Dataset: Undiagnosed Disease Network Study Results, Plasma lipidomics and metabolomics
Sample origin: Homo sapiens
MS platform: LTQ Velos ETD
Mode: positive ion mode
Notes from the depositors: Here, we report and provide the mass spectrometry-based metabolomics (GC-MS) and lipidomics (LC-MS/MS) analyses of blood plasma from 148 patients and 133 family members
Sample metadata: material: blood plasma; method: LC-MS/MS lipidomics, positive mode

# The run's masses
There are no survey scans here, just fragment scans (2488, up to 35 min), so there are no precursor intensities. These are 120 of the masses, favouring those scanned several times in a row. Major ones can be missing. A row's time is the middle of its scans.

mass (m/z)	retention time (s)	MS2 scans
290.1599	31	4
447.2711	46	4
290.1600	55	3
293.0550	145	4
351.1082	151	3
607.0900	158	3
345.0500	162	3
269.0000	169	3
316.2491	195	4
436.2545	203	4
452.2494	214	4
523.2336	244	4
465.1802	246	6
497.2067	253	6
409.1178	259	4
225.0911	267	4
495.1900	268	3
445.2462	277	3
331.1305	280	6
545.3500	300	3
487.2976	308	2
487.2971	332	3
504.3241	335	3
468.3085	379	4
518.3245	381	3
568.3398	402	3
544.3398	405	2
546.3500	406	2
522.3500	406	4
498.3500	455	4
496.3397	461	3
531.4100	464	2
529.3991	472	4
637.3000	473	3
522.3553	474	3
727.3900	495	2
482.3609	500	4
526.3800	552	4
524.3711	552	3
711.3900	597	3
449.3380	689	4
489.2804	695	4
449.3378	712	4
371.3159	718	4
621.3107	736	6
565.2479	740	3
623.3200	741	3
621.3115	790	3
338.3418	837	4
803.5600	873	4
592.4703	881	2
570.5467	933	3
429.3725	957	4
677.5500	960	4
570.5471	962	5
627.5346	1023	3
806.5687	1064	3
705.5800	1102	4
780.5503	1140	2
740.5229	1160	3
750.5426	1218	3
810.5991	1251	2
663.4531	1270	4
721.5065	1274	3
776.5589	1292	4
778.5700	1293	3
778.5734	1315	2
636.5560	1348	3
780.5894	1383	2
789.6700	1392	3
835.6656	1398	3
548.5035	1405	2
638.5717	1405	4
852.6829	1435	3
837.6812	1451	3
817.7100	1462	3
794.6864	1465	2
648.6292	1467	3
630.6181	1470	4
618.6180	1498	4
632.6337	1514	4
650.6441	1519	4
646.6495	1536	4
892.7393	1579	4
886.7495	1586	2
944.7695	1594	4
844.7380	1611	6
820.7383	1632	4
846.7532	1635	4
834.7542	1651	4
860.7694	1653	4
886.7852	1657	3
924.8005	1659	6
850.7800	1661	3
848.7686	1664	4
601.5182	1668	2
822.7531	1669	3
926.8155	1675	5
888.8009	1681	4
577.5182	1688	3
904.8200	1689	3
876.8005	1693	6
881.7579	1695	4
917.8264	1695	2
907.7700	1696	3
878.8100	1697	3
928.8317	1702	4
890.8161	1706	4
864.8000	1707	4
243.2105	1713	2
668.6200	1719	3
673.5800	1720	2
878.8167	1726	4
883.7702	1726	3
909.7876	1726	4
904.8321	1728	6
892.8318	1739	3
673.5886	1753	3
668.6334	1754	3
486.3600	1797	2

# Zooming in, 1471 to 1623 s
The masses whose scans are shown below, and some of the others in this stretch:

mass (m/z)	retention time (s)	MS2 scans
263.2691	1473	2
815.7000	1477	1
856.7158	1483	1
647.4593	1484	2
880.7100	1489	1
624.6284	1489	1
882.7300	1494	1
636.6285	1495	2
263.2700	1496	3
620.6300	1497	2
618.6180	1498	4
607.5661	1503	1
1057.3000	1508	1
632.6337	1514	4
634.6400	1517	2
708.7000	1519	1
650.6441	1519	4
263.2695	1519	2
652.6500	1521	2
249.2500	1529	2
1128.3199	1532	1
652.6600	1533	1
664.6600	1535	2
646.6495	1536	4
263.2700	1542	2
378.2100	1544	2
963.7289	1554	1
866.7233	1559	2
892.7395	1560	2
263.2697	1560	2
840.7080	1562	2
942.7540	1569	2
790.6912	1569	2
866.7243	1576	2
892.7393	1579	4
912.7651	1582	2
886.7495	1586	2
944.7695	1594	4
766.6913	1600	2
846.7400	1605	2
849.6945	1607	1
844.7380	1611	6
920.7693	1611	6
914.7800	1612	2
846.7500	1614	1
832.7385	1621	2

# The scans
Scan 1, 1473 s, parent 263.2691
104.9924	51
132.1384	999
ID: Tentative composition C14H35N2O2+.
Assigned peaks: 132.1384: C7H18NO+

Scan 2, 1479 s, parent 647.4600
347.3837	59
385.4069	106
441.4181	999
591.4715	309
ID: Ion formula C42H64O3P+; adduct and structure open. A better scan would help confirm this.

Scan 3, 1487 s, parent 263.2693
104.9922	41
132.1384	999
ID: Tentative composition C14H35N2O2+.
Assigned peaks: 132.1384: C7H18NO+

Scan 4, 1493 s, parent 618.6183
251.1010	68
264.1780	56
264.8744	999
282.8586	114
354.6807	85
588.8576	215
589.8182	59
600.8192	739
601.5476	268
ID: Reads as inorganic or metal-containing ion.

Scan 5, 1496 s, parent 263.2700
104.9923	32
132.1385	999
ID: Tentative composition C14H35N2O2+.
Assigned peaks: 132.1385: C7H18NO+

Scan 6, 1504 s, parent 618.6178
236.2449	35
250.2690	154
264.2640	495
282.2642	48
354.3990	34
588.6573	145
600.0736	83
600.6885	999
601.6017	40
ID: Tentative composition C41H80NO2+. Some main peaks are unassigned, so the spectrum may be mixed.

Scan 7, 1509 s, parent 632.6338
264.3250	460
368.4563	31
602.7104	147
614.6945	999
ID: Tentative composition C42H82NO2+. A better scan would help confirm this. Some main peaks are unassigned, so the spectrum may be mixed.

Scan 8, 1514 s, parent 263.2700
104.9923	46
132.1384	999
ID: Tentative composition C14H35N2O2+.
Assigned peaks: 132.1384: C7H18NO+

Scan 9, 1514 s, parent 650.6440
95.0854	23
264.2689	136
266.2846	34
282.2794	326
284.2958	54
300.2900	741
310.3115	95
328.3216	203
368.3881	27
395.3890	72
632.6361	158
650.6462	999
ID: Ion C42H84NO3+, likely [M+H-H2O]+ of C42H85NO4; structure open. Class: Sphingolipids.
Assigned peaks: 650.6462: C42H84NO3+ precursor; 632.6361: C42H82NO2+; 395.3890: C26H51O2+; 328.3216: C20H42NO2+; 310.3115: C20H40NO+; 300.2900: C18H38NO2+; 284.2958: C18H38NO+; 282.2794: C18H36NO+; 266.2846: C18H36N+; 264.2689: C18H34N+

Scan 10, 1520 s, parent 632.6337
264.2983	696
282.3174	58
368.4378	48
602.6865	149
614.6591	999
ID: Appears at about the same time as scan 9, and the two masses fit one molecule, C42H85NO4, as [M+H-H2O]+ there and [M+H-2H2O]+ here. The ion is then C42H82NO2+.

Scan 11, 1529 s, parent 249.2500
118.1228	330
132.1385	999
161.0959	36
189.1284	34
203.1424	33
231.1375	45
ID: Unknown.

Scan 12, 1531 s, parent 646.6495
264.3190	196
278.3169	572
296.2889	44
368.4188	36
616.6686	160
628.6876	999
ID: Ion formula C43H84NO2+; adduct and structure open. A better scan would help confirm this. Some main peaks are unassigned, so the spectrum may be mixed.

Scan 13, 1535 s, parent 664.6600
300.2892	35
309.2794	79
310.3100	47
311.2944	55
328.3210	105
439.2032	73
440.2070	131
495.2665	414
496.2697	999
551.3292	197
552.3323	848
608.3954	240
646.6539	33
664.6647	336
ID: Tentative composition C43H86NO3+. Some main peaks are unassigned, so the spectrum may be mixed.

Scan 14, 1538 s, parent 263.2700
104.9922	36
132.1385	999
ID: Tentative composition C14H35N2O2+.
Assigned peaks: 132.1385: C7H18NO+

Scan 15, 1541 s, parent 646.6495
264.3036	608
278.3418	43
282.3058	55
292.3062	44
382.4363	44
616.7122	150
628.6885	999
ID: Ion formula C43H84NO2+; adduct and structure open. A better scan would help confirm this. Some main peaks are unassigned, so the spectrum may be mixed.

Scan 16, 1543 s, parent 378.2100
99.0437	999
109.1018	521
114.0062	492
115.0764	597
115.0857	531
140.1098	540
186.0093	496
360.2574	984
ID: Tentative composition C17H32NO8+. A better scan would help confirm this.

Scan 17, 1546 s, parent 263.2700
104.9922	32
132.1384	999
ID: Tentative composition C14H35N2O2+.
Assigned peaks: 132.1384: C7H18NO+

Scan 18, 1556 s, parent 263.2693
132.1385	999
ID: Tentative composition C14H35N2O2+.
Assigned peaks: 132.1385: C7H18NO+

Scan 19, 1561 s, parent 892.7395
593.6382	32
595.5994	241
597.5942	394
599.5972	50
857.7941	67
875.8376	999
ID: Tentative composition C57H98NO6+. Some main peaks are unassigned, so the spectrum may be mixed.

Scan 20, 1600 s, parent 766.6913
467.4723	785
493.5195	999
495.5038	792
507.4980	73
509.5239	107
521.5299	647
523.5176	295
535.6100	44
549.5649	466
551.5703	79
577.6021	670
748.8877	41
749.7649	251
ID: Tentative composition C47H92NO6+. A better scan would help confirm this.

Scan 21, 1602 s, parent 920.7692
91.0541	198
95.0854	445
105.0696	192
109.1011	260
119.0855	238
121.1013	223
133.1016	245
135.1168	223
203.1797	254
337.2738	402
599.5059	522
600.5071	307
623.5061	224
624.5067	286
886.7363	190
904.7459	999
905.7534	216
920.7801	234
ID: Ion formula C59H102NO6+; adduct and structure open.
Assigned peaks: 920.7801: C59H102NO6+ precursor; 623.5061: C41H67O4+; 337.2738: C21H37O3+; 203.1797: C15H23+; 135.1168: C10H15+; 133.1016: C10H13+; 121.1013: C9H13+; 119.0855: C9H11+; 109.1011: C8H13+; 105.0696: C8H9+; 95.0854: C7H11+; 91.0541: C7H7+

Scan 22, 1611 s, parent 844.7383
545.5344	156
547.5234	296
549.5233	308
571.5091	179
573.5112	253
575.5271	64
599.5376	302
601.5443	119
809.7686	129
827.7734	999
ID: Tentative composition C53H98NO6+. Some main peaks are unassigned, so the spectrum may be mixed.

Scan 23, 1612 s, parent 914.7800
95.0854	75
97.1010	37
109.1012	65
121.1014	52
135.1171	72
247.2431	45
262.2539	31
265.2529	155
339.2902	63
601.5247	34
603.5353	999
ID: Tentative composition C57H104NO7+.
Assigned peaks: 603.5353: C39H71O4+; 339.2902: C21H39O3+; 265.2529: C18H33O+; 247.2431: C18H31+; 135.1171: C10H15+; 121.1014: C9H13+; 109.1012: C8H13+; 95.0854: C7H11+

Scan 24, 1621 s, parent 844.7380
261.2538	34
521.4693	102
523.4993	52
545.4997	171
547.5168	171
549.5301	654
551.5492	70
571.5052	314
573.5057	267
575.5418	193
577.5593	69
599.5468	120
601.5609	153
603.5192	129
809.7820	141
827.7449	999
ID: Tentative composition C53H98NO6+.

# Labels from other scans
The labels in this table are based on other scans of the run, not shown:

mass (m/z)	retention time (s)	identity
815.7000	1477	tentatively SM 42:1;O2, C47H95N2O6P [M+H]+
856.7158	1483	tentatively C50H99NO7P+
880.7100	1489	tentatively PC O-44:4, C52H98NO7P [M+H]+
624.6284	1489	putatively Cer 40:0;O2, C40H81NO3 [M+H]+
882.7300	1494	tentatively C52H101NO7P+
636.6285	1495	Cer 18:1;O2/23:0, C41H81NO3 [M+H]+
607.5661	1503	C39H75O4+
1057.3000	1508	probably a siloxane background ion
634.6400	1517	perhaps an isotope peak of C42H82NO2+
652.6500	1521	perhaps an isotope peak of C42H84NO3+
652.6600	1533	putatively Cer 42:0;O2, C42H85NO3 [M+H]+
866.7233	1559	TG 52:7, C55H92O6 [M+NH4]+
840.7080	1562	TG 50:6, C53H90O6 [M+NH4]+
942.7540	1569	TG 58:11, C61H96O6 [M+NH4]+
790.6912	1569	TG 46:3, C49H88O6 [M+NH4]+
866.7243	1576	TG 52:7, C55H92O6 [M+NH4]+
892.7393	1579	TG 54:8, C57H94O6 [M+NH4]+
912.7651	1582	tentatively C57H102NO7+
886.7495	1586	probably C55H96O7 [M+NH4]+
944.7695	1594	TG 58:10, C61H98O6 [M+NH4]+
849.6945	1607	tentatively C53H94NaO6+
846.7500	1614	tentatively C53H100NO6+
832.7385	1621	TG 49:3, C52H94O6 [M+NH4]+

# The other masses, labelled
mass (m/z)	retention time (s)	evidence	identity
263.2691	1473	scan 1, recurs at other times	tentatively C14H35N2O2+ (perhaps background, or a peak's tail)
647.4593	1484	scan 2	probably C42H64O3P+
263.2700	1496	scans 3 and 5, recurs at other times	tentatively C14H35N2O2+ (perhaps background, or a peak's tail)
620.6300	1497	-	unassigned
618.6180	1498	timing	probably [M+H-H2O]+ of the molecule that gives 636.6285 (Cer 18:1;O2/23:0)
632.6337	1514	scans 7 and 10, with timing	probably [M+H-2H2O]+ of the molecule that gives 650.6441 (C42H85NO4)
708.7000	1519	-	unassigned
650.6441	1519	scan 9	probably C42H85NO4 [M+H-H2O]+
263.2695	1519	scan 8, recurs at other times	tentatively C14H35N2O2+ (perhaps background, or a peak's tail)
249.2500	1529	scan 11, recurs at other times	unassigned (perhaps background, or a peak's tail)
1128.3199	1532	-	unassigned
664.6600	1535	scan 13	tentatively C43H86NO3+ (the spectrum may be mixed)
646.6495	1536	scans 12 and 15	probably C43H84NO2+ (the spectrum may be mixed)
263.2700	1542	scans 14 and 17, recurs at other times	tentatively C14H35N2O2+ (perhaps background, or a peak's tail)
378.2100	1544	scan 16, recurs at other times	tentatively C17H32NO8+ (perhaps background, or a peak's tail)
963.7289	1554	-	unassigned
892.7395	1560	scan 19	tentatively C57H98NO6+ (the spectrum may be mixed)
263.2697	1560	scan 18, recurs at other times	tentatively C14H35N2O2+ (perhaps background, or a peak's tail)
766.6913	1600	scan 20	tentatively C47H92NO6+
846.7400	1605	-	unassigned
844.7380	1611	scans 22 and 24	tentatively C53H98NO6+ (the spectrum may be mixed)
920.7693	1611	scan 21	C59H102NO6+
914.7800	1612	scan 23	tentatively C57H104NO7+

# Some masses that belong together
- At 1495 s, 2 masses probably come from one molecule, Cer 18:1;O2/23:0 (C41H81NO3): 636.6285 [M+H]+ and 618.6180 [M+H-H2O]+.
- At 1519 s, 2 masses probably come from one molecule, C42H85NO4: 650.6441 [M+H-H2O]+ and 632.6337 [M+H-2H2O]+.